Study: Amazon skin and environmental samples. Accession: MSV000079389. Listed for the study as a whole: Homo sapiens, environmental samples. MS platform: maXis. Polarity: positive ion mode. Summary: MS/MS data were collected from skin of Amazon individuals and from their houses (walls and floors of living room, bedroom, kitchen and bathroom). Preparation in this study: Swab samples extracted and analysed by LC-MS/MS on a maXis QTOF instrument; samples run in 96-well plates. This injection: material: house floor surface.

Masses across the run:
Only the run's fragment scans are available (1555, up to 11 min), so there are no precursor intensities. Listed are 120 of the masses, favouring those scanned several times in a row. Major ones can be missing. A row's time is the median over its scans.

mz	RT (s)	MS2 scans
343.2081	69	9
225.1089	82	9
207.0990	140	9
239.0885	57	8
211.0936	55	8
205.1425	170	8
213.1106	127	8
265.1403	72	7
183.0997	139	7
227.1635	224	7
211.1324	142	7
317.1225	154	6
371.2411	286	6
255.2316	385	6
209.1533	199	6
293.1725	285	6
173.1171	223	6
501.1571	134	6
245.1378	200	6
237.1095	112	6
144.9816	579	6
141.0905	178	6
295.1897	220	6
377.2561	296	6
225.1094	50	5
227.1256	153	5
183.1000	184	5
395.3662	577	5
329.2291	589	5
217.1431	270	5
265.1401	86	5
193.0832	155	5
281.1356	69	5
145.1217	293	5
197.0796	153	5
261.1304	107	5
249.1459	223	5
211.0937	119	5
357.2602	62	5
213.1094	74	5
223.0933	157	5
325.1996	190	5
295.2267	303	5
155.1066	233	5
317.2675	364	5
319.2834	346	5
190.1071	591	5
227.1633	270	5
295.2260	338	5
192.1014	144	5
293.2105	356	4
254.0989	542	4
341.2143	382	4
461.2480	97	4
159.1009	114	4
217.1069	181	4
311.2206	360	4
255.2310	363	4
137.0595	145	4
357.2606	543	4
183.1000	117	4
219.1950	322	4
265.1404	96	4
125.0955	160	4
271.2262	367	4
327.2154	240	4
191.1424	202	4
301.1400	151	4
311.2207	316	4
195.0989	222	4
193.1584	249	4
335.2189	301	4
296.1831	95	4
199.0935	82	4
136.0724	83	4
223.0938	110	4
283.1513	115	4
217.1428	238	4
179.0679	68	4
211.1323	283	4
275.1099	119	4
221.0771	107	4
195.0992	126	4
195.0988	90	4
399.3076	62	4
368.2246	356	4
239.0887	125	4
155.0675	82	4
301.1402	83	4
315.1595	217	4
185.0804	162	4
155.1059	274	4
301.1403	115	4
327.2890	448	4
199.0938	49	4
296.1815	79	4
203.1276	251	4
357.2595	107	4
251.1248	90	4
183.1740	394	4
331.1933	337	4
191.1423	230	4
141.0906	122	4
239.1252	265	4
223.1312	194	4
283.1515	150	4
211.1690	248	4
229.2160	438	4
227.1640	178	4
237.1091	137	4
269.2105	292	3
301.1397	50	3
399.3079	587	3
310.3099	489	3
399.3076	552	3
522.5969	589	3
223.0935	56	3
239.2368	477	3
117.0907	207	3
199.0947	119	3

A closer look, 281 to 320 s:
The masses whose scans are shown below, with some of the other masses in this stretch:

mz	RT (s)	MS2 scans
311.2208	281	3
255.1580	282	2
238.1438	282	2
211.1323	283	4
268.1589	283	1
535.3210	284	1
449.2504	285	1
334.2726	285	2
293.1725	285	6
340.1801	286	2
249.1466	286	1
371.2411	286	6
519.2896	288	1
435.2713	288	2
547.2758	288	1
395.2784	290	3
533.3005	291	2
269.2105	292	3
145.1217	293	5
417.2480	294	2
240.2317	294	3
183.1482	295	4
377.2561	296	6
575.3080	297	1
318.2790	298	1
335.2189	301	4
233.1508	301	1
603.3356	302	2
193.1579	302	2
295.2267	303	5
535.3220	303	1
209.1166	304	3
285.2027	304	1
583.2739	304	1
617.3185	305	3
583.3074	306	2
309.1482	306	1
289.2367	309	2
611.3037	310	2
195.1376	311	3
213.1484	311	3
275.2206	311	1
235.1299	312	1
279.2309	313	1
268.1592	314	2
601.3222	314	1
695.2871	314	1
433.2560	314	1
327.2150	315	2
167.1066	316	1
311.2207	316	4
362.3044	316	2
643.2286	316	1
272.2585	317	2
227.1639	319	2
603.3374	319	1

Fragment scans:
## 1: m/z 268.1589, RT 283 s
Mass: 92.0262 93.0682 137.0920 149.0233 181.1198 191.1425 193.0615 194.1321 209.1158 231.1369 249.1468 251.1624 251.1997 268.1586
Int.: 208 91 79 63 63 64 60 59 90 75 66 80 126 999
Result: Formula: undetermined. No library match.

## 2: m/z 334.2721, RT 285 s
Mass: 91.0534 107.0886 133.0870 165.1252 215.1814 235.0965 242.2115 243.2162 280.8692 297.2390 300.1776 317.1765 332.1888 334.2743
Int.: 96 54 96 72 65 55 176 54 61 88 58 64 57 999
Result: By mass alone: 133.0870 C6H13O3+. Formula: undetermined. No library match.

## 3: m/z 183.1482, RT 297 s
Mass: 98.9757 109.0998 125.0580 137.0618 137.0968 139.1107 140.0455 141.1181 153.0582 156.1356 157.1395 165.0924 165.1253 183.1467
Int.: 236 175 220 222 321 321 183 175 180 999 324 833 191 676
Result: By mass alone: 137.0968 C9H13O+. Formula: undetermined. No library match.

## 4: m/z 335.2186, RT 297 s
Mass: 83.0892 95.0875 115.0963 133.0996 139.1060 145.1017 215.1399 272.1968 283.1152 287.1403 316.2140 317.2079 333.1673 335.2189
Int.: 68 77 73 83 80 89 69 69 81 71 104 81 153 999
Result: Best ion formula, uncertain: C18H32NaO4+. A better scan would help confirm this.

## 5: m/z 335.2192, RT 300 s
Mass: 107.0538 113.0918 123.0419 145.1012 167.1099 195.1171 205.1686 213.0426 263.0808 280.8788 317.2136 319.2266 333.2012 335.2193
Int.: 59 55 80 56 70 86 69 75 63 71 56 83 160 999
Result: Best ion formula, uncertain: C18H32NaO4+.

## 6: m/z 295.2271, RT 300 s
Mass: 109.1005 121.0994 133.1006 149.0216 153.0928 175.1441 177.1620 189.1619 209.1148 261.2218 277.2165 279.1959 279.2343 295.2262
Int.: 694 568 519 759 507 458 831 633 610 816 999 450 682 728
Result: The ion is C18H31O3+. A better scan would help confirm this.

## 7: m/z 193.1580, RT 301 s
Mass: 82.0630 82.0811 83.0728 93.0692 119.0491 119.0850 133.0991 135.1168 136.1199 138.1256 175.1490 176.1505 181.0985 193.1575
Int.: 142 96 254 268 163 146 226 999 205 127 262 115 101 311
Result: The ion is C13H21O+. A better scan would help confirm this.
Fragment ions: 193.1575 C13H21O+ (precursor); 175.1490 C13H19+ (H2O lost); 135.1168 C10H15+ (C3H6O lost); 119.0850 C9H11+ (C4H10O lost); 93.0692 C7H9+ (C6H12O lost)
Candidates for C13H20O [M+H]+, with the chance of each: 17% beta-ionone, CC(=O)C=CC1=C(C)CCCC1(C)C; 13% Ionone, CC(=O)C=CC1C(C)=CCCC1(C)C; 6% gamma-ionone, C=C1CCCC(C)(C)C1C=CC(C)=O; 6% CC(=O)CCC1=C(C)C=CCC1(C)C; 58% other

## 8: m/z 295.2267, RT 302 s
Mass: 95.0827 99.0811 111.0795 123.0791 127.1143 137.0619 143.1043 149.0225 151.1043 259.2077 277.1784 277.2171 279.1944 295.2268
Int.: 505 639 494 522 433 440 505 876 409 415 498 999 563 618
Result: The ion is C18H31O3+.

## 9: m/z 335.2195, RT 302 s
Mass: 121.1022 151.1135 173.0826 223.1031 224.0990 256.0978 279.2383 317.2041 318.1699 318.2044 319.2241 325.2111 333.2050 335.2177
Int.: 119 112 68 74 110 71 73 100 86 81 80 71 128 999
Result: Best ion formula, uncertain: C18H32NaO4+.

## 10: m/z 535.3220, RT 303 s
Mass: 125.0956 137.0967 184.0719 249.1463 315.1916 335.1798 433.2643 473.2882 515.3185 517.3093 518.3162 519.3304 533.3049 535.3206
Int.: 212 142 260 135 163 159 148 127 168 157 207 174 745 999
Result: Losses from the precursor: H2O to 517.3093. By mass alone: 137.0967 C9H13O+. Formula: undetermined. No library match.

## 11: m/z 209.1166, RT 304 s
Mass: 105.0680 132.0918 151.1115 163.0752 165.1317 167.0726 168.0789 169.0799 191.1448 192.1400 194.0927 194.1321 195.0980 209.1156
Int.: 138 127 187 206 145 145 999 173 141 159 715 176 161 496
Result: Best ion formula, uncertain: C12H17O3+.

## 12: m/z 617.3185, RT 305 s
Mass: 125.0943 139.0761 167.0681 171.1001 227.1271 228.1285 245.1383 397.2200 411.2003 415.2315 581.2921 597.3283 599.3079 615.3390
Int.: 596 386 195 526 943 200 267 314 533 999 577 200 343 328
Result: Losses from the precursor: H2O to 599.3079. By mass alone: 139.0761 C8H11O2+. Formula: undetermined. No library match.

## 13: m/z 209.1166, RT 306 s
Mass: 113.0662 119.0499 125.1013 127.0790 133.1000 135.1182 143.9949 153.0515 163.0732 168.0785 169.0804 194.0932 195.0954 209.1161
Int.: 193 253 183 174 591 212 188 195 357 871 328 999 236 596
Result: Best ion formula, uncertain: C12H17O3+.

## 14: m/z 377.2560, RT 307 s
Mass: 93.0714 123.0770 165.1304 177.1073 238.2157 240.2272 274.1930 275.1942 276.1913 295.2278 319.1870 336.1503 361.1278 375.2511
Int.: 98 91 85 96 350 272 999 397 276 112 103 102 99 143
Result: Formula: undetermined. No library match.

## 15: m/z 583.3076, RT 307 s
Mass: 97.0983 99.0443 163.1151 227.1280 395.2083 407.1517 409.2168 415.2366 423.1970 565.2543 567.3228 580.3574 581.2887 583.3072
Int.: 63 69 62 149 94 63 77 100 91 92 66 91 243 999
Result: Formula: undetermined. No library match.

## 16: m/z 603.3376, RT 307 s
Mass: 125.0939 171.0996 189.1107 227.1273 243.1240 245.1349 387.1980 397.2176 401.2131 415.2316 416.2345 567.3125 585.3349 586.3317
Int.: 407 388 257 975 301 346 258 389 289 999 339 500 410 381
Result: Best ion formula, uncertain: C30H51O12+. A better scan would help confirm this.

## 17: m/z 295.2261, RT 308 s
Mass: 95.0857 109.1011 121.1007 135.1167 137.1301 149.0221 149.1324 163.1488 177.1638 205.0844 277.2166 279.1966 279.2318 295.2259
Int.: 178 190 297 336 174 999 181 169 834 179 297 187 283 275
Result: The ion is C18H31O3+.
Fragment ions: 295.2259 C18H31O3+ (precursor); 279.1966 C17H27O3+ (CH4 lost); 277.2166 C18H29O2+ (H2O lost); 177.1638 C13H21+ (C5H10O3 lost); 163.1488 C12H19+ (C6H12O3 lost); 149.1324 C11H17+ (C7H14O3 lost); 135.1167 C10H15+ (C8H16O3 lost); 121.1007 C9H13+ (C9H18O3 lost); 109.1011 C8H13+ (C10H18O3 lost); 95.0857 C7H11+

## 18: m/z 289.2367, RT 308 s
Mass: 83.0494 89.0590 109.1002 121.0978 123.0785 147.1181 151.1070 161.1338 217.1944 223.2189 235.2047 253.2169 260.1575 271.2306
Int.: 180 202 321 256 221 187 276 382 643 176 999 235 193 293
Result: Best ion formula, uncertain: C16H33O4+. Some main peaks are unassigned, so the spectrum may be mixed.

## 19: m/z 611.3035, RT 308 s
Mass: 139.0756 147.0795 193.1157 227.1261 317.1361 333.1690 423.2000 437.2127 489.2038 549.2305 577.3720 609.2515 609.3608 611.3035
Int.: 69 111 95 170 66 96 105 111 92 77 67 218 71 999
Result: Best ion formula, uncertain: C29H48NaO12+. The call may need more than this one scan.
Fragment ions: 611.3035 C29H48NaO12+ (precursor); 437.2127 C21H34NaO8+ (C8H14O4 lost); 317.1361 C16H22NaO5+; 227.1261 C10H20NaO4+; 147.0795 C10H11O+; 139.0756 C8H11O2+

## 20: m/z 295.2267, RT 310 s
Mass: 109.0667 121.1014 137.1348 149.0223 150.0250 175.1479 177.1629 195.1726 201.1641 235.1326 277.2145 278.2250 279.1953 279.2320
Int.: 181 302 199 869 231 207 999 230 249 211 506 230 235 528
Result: Likely formula C18H30O3 ([M+H]+, ion C18H31O3+).

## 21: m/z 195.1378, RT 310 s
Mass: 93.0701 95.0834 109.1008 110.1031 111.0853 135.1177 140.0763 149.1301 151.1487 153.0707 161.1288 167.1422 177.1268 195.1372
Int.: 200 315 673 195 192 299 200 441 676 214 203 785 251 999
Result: The ion is C12H19O2+.

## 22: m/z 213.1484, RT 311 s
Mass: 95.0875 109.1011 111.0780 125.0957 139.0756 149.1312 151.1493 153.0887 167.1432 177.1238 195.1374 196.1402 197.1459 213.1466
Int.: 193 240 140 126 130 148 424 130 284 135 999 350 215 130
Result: The ion is C12H21O3+.

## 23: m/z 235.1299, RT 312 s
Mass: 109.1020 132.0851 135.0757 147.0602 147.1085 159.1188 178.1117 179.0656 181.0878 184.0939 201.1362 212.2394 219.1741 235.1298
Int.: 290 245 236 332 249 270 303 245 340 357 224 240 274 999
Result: The ion is C12H20NaO3+. Another ion of the same compound would help confirm this. Some main peaks are unassigned, so the spectrum may be mixed.

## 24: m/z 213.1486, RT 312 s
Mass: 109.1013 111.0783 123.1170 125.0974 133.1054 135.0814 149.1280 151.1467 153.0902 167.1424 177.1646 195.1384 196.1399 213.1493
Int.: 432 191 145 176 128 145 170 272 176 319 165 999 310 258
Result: The ion is C12H21O3+.
Fragment ions: 213.1493 C12H21O3+ (precursor); 195.1384 C12H19O2+ (H2O lost); 167.1424 C11H19O+ (CH2O2 lost); 153.0902 C9H13O2+ (C3H8O lost); 135.0814 C9H11O+; 123.1170 C9H15+ (C3H6O3 lost); 109.1013 C8H13+ (C4H8O3 lost)

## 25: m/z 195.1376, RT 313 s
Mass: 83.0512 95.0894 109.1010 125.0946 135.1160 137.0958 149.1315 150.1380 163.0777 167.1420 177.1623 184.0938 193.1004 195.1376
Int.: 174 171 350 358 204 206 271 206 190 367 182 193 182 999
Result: The ion is C12H19O2+.

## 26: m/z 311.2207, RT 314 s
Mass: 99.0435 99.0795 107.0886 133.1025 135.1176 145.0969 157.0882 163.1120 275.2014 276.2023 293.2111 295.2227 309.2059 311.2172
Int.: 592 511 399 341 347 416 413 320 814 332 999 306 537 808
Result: Losses from the precursor: H2O to 293.2111. Ranked ion formulas (unconfirmed): C18H31O4+ 0.76. Under C18H31O4+: peaks explained: 293.2111 C18H29O3+, 275.2014 C18H27O2+, 163.1120 C11H15O+, 135.1176 C10H15+, 99.0795 C6H11O+, 99.0435 C5H7O2+. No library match.

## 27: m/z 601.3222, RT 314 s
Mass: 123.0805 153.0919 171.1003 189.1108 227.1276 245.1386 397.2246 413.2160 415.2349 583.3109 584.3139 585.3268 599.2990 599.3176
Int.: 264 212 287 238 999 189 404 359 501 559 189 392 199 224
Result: Losses from the precursor: H2O to 583.3109. By mass alone: 153.0919 C9H13O2+. Formula: undetermined. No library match.

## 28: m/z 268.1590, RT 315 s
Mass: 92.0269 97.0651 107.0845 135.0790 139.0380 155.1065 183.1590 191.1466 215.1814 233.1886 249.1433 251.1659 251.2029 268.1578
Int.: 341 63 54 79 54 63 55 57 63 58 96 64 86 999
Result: Formula: undetermined. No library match.

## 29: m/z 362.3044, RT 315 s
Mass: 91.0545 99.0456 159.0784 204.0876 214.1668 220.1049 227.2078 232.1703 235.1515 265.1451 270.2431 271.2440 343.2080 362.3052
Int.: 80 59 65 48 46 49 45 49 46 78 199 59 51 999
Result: Best ion formula, uncertain: C23H40NO2+.

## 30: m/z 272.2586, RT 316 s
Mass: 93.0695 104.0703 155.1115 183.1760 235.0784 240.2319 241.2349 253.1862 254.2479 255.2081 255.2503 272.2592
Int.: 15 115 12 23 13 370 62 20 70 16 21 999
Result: Likely formula C16H33NO2 ([M+H]+, ion C16H34NO2+).
Fragment ions: 272.2592 C16H34NO2+ (precursor); 254.2479 C16H32NO+ (H2O lost); 240.2319 C15H30NO+ (CH4O lost); 104.0703 C4H10NO2+ (C12H24 lost); 93.0695 C7H9+

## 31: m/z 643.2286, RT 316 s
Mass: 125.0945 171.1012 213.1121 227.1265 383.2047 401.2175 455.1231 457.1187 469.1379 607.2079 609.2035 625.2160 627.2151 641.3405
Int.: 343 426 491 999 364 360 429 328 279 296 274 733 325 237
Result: Losses from the precursor: H2O to 625.2160, 2 H2O to 607.2079. Formula: undetermined. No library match.

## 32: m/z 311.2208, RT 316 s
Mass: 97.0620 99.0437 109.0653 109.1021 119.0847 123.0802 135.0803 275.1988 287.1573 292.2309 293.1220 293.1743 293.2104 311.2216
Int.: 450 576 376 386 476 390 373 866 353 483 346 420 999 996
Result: Best ion formula, uncertain: C18H31O4+.

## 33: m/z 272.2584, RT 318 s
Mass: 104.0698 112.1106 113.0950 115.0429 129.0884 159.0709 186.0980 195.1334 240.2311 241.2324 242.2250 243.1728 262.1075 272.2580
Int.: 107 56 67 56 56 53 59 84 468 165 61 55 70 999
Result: Likely formula C16H33NO2 ([M+H]+, ion C16H34NO2+).

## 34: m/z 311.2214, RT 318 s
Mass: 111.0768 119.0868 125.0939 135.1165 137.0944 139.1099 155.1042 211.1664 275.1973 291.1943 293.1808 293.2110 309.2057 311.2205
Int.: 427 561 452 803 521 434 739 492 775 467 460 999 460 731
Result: Best ion formula, uncertain: C18H31O4+.

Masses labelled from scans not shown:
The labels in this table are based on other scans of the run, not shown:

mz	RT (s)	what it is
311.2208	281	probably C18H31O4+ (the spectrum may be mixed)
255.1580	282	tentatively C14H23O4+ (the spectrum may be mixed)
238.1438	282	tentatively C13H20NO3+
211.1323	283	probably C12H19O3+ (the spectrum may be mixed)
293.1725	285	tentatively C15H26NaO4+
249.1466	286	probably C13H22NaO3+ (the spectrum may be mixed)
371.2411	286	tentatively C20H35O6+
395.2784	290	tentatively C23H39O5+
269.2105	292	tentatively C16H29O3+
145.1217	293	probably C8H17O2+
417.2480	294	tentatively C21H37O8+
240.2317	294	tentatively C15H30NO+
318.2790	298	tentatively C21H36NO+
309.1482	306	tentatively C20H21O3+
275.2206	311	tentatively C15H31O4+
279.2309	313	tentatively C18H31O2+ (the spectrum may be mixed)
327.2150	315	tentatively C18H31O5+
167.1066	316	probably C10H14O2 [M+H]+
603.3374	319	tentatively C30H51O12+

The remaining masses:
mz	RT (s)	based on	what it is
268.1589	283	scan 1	not assigned
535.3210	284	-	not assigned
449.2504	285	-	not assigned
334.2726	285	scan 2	not assigned
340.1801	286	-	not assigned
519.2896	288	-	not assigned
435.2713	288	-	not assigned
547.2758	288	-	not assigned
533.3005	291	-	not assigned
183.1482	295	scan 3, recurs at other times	not assigned (perhaps background, or a peak's tail)
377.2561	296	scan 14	not assigned
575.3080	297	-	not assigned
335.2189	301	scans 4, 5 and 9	tentatively C18H32NaO4+
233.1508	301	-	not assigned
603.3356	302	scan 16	tentatively C30H51O12+
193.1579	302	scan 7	probably C13H21O+
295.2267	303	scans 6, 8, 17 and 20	probably C18H30O3 [M+H]+
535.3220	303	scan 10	not assigned
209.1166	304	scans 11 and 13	tentatively C12H17O3+
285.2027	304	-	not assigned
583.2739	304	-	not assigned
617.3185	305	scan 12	not assigned
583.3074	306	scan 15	not assigned
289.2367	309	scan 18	tentatively C16H33O4+ (the spectrum may be mixed)
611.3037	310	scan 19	tentatively C29H48NaO12+
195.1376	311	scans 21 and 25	probably C12H19O2+
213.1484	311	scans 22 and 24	probably C12H21O3+
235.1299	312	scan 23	probably C12H20NaO3+ (the spectrum may be mixed)
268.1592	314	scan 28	not assigned
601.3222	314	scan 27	not assigned
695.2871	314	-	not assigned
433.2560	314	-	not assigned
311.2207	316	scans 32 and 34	tentatively C18H31O4+
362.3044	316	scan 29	tentatively C23H40NO2+
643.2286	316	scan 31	not assigned
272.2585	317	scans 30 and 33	probably C16H33NO2 [M+H]+
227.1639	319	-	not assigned